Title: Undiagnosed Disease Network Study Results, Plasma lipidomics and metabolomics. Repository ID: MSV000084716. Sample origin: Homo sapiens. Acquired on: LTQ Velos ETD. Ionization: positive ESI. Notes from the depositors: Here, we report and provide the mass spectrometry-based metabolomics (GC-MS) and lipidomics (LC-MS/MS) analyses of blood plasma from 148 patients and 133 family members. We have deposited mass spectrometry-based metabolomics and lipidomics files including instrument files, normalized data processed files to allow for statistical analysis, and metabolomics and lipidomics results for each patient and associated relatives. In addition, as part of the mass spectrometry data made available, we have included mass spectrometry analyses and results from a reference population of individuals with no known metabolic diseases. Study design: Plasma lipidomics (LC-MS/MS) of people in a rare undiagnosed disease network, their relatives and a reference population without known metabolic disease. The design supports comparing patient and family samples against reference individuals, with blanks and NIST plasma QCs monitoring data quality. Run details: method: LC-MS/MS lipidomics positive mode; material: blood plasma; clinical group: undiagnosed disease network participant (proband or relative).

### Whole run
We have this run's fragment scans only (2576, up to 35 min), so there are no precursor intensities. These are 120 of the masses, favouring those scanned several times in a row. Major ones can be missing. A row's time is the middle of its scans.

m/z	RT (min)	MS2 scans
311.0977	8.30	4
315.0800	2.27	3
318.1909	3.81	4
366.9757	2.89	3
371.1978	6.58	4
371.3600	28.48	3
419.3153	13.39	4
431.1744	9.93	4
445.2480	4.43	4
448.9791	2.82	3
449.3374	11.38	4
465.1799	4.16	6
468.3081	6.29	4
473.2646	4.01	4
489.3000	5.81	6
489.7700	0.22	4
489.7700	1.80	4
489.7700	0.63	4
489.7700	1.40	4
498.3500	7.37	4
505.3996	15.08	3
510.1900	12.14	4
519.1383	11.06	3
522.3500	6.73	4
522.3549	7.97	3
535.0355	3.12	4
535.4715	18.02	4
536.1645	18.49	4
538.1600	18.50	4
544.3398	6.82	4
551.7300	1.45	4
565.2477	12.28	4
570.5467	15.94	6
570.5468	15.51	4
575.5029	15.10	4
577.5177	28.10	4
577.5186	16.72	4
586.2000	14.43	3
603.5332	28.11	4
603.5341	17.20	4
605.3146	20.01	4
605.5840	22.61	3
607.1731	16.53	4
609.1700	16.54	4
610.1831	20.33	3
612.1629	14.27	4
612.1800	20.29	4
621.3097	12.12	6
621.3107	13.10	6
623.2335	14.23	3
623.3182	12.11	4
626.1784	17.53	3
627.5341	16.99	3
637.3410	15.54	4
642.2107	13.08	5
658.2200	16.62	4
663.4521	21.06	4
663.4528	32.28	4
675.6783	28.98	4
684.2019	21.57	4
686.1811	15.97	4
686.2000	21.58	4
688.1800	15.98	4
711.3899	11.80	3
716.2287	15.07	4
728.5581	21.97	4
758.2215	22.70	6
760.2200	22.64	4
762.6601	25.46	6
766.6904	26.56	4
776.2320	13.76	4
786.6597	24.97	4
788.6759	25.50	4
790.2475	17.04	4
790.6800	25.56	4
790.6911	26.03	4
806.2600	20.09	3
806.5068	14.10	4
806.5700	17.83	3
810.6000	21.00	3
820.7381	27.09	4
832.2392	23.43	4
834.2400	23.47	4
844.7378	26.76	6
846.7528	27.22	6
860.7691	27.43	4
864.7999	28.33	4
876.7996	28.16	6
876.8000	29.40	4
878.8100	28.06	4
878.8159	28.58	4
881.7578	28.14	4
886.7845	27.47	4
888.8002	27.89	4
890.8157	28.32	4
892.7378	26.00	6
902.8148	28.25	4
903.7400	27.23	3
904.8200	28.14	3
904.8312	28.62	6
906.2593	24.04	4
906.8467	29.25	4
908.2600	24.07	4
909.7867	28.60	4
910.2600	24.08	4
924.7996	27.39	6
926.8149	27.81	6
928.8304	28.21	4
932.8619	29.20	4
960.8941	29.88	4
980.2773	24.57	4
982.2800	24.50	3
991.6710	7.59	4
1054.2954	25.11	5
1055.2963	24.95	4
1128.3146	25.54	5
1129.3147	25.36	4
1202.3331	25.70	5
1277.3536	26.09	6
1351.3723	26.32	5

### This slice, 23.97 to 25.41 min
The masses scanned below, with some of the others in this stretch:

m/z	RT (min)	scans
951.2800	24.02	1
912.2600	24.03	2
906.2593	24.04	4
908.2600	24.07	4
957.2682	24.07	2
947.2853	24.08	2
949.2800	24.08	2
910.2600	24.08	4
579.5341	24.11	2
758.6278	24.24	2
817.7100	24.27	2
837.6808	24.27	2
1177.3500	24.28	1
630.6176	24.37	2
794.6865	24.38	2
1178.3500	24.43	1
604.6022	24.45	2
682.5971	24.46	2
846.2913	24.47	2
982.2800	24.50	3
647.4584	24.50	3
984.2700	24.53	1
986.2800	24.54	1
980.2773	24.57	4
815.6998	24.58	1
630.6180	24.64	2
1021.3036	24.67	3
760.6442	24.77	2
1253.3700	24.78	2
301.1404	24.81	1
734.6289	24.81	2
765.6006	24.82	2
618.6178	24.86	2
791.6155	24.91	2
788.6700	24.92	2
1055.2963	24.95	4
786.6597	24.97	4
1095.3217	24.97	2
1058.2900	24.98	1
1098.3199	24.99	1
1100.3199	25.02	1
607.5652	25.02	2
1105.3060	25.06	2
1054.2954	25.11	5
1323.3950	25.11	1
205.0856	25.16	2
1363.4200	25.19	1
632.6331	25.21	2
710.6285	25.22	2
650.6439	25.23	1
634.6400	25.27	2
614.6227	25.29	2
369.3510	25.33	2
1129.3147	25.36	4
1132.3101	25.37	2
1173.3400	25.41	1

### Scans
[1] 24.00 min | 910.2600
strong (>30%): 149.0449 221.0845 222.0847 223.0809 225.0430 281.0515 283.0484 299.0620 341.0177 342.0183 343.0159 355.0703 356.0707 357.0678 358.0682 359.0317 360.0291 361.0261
By mass alone: 149.0449 C5H9O5+.

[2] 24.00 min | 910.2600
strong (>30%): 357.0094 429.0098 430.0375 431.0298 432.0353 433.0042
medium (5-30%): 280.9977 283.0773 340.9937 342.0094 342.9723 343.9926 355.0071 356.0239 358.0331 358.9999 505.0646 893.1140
Tentative composition C40H48NO23+.
Assigned peaks: 342.0094 = C12H8NO11+ | 356.0239 = C13H10NO11+ | 357.0094 = C13H9O12+ | 358.0331 = C17H10O9+• | 430.0375 = C16H14O14+• | 431.0298 = C12H15O17+

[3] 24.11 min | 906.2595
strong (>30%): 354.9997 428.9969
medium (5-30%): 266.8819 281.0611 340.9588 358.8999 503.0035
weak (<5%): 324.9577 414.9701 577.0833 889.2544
Likely siloxane background ion. This scan alone may not settle the call.

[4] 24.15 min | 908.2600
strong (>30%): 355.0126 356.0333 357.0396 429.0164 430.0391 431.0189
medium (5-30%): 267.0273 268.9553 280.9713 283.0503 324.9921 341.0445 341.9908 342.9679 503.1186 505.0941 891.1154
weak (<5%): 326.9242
Likely siloxane background ion. This scan alone may not settle the call.

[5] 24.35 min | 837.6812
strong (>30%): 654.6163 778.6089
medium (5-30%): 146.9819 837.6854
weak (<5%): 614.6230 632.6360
Probably SM 42:1;O2, C47H95N2O6P, as [M+Na]+.
Assigned peaks: 146.9819 = C2H5NaO4P+ | 778.6089 = C44H86NNaO6P+ (C3H9N lost) | 837.6854 = precursor

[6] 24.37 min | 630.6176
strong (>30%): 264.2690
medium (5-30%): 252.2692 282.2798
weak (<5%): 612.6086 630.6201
Tentatively the lipid Cer 42:2;O2 (C42H81NO3, [M+H-H2O]+).
Assigned peaks: 252.2692 = C17H34N+ | 264.2690 = C18H34N+ | 282.2798 = C18H36NO+ | 630.6201 = precursor

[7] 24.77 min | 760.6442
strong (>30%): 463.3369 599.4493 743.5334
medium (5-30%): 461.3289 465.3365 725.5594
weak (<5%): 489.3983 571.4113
Composition C47H86NO6+; not identified further. This scan alone may not settle the call. Much of the strong signal is not assigned to this ion.

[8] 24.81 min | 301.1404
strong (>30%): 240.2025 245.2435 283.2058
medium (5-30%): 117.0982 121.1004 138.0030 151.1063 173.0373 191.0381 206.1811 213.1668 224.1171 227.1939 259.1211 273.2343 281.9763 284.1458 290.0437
Tentative composition C16H22NaO4+. This scan alone may not settle the call.

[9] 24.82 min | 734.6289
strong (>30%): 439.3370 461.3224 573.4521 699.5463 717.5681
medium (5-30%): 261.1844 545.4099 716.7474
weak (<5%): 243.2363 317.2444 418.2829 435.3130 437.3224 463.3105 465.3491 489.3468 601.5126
Composition C45H84NO6+; not identified further. This scan alone may not settle the call. Much of the strong signal is not assigned to this ion.

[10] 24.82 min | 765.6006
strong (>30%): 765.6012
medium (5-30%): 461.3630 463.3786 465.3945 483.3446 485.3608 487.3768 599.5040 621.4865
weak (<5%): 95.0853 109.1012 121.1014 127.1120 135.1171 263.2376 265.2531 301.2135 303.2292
Tentative composition C47H82NaO6+.
Assigned peaks: 95.0853 = C7H11+ | 109.1012 = C8H13+ | 121.1014 = C9H13+ | 127.1120 = C8H15O+ | 135.1171 = C10H15+ | 263.2376 = C18H31O+ | 265.2531 = C18H33O+ | 301.2135 = C18H30NaO2+ | 303.2292 = C18H32NaO2+ | 461.3630 = C29H49O4+ | 463.3786 = C29H51O4+ | 465.3945 = C29H53O4+ | 483.3446 = C29H48NaO4+ | 599.5040 = C39H67O4+ (C8H15NaO2 lost) | 621.4865 = C39H66NaO4+ (C8H16O2 lost) | 765.6012 = precursor

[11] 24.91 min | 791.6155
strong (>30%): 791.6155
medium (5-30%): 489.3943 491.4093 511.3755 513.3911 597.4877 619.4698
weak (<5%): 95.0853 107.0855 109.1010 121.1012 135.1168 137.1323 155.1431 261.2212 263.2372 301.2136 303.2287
Tentative composition C49H84NaO6+.
Assigned peaks: 95.0853 = C7H11+ | 107.0855 = C8H11+ | 109.1010 = C8H13+ | 121.1012 = C9H13+ | 135.1168 = C10H15+ | 137.1323 = C10H17+ | 155.1431 = C10H19O+ | 261.2212 = C18H29O+ | 263.2372 = C18H31O+ | 301.2136 = C18H30NaO2+ | 303.2287 = C18H32NaO2+ | 489.3943 = C31H53O4+ | 491.4093 = C31H55O4+ | 511.3755 = C31H52NaO4+ | 513.3911 = C31H54NaO4+ | 619.4698 = C39H64NaO4+ (C10H20O2 lost) | 791.6155 = precursor

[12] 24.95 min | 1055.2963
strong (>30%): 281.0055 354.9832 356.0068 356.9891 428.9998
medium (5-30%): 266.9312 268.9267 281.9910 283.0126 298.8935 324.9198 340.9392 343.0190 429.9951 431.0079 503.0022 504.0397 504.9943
Likely siloxane background ion. This scan alone may not settle the call.

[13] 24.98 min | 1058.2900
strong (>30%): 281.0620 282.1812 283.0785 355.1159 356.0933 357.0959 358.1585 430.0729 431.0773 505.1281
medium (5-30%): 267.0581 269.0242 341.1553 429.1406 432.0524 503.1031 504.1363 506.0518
Likely siloxane background ion. This scan alone may not settle the call.

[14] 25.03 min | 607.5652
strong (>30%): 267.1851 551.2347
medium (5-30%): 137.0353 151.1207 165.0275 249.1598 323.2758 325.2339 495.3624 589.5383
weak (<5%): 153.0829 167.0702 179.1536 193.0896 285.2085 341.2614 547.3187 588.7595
Composition C39H75O4+; not identified further. This scan alone may not settle the call.

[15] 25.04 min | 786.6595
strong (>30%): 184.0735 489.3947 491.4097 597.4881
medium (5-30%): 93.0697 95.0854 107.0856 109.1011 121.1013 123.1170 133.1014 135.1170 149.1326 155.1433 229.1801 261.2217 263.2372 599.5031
[M+NH4]+ of TG 46:5, C49H84O6 (rule-based lipid annotation).
Assigned peaks: 93.0697 = C7H9+ | 95.0854 = C7H11+ | 107.0856 = C8H11+ | 109.1011 = C8H13+ | 121.1013 = C9H13+ | 123.1170 = C9H15+ | 133.1014 = C10H13+ | 135.1170 = C10H15+ | 149.1326 = C11H17+ | 155.1433 = C10H19O+ | 229.1801 = C13H25O3+ | 261.2217 = C18H29O+ | 263.2372 = C18H31O+ | 489.3947 = C31H53O4+ | 491.4097 = C31H55O4+ | 597.4881 = C39H65O4+ (C10H23NO2 lost) | 599.5031 = C39H67O4+ (C10H21NO2 lost)

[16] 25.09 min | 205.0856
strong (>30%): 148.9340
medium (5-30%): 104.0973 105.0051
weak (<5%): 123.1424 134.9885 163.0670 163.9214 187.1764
Tentative composition C12H13O3+. Much of the strong signal is not assigned to this ion.

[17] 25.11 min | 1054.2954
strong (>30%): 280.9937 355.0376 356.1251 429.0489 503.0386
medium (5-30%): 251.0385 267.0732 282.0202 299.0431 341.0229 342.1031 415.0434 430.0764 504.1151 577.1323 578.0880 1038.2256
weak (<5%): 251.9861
Likely siloxane background ion. This scan alone may not settle the call.

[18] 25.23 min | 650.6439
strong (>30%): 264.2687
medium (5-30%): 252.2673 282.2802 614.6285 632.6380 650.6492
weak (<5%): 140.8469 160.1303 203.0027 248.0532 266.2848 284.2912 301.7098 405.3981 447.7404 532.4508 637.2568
Cer 18:1;O2/24:0, C42H83NO3, [M+H]+; ceramide by its class-specific fragments. Double-bond positions are not determined.
Assigned peaks: 264.2687 = C18H34N+ | 266.2848 = C18H36N+ | 282.2802 = C18H36NO+ | 650.6492 = precursor

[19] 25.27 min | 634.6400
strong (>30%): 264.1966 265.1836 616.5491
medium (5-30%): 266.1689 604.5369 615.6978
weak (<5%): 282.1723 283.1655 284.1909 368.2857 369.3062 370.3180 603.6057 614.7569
Tentative composition C42H82NO2+. What was isolated is the M+2 isotope of that ion.

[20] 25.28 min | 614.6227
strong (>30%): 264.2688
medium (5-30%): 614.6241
Appears at about the same time as scan 18, and the two masses fit one molecule, C42H83NO3, as [M+H]+ there and [M+H-2H2O]+ here. Tentatively the lipid Cer 42:1;O2 (C42H83NO3, [M+H-2H2O]+).
Assigned peaks: 264.2688 = C18H34N+ | 614.6241 = precursor

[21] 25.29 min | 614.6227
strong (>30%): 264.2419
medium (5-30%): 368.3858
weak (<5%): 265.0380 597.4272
Appears at about the same time as scan 18, and the two masses fit one molecule, C42H83NO3, as [M+H]+ there and [M+H-2H2O]+ here. That would make the ion C42H80NO+.

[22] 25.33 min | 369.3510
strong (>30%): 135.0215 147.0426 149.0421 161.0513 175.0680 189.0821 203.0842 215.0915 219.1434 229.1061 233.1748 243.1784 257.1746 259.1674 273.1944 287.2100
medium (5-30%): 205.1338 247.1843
Composition C27H45+; not identified further. This scan alone may not settle the call. Much of the strong signal is not assigned to this ion.

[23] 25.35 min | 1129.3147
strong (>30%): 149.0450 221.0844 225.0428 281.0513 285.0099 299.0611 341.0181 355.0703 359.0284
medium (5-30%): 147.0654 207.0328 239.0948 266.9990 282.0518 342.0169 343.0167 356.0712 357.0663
By mass alone: 147.0654 C6H11O4+.

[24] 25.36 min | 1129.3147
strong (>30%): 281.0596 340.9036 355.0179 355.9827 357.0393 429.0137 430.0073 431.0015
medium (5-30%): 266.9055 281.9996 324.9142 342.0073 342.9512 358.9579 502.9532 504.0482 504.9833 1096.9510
Likely siloxane background ion. This scan alone may not settle the call.

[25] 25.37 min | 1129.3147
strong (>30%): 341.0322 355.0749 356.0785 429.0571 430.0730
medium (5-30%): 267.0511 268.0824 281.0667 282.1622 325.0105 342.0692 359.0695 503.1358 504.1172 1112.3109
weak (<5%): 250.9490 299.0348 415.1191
Likely siloxane background ion. This scan alone may not settle the call.

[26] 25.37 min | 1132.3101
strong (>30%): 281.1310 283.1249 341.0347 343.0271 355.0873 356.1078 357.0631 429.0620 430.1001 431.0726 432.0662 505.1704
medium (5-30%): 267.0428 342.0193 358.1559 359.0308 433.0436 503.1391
Likely siloxane background ion. This scan alone may not settle the call.

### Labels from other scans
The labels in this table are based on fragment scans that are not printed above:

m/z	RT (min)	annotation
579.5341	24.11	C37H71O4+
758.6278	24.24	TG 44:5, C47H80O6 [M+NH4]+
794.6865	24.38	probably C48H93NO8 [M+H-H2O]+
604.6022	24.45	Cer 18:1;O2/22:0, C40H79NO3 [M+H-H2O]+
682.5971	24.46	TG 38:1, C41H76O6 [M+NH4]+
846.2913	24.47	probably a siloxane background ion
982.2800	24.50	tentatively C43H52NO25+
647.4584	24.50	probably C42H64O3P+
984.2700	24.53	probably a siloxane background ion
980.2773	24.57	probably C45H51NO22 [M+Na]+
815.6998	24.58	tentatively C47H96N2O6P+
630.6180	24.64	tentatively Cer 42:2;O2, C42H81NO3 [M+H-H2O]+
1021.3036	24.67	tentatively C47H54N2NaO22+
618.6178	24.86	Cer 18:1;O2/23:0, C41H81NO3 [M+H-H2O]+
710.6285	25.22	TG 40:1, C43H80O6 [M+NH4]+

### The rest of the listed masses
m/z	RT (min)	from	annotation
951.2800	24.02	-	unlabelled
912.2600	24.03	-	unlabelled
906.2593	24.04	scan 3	probably a siloxane background ion
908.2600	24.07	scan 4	probably a siloxane background ion
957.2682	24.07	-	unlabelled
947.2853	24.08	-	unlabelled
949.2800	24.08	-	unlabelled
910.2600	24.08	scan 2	tentatively C40H48NO23+
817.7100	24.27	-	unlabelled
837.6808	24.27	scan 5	likely SM 42:1;O2, C47H95N2O6P [M+Na]+
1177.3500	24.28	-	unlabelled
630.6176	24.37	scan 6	tentatively Cer 42:2;O2, C42H81NO3 [M+H-H2O]+
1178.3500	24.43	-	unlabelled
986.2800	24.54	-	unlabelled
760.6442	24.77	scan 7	probably C47H86NO6+ (the spectrum may be mixed)
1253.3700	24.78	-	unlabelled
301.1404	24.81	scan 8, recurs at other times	tentatively C16H22NaO4+ (perhaps background, or a peak's tail)
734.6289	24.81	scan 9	probably C45H84NO6+ (the spectrum may be mixed)
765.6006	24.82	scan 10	tentatively C47H82NaO6+
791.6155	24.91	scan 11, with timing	probably [M+Na]+ of the molecule that gives 786.6597 (TG 46:5)
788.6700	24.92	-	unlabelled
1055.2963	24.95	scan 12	probably a siloxane background ion
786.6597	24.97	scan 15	TG 46:5, C49H84O6 [M+NH4]+
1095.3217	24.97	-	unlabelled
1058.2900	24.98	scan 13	probably a siloxane background ion
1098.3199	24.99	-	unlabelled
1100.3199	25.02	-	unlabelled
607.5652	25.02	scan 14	probably C39H75O4+
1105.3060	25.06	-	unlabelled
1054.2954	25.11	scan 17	probably a siloxane background ion
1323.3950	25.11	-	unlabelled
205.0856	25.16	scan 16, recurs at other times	tentatively C12H13O3+ (the spectrum may be mixed) (perhaps background, or a peak's tail)
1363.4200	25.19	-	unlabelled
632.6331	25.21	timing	probably [M+H-H2O]+ of the molecule that gives 650.6439 (Cer 18:1;O2/24:0)
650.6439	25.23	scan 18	Cer 18:1;O2/24:0, C42H83NO3 [M+H]+
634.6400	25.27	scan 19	perhaps an isotope peak of C42H82NO2+
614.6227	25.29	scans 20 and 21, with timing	probably [M+H-2H2O]+ of the molecule that gives 650.6439 (Cer 18:1;O2/24:0)
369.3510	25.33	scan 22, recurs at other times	probably C27H45+ (the spectrum may be mixed) (perhaps background, or a peak's tail)
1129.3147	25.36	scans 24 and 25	probably a siloxane background ion
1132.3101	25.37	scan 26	probably a siloxane background ion
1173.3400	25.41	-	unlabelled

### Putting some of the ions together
- At 24.97 min, 2 masses probably come from one molecule, TG 46:5 (C49H84O6): 786.6597 [M+NH4]+ and 791.6155 [M+Na]+.
- At 25.23 min, 3 masses probably come from one molecule, Cer 18:1;O2/24:0 (C42H83NO3): 650.6439 [M+H]+, 632.6331 [M+H-H2O]+ and 614.6227 [M+H-2H2O]+.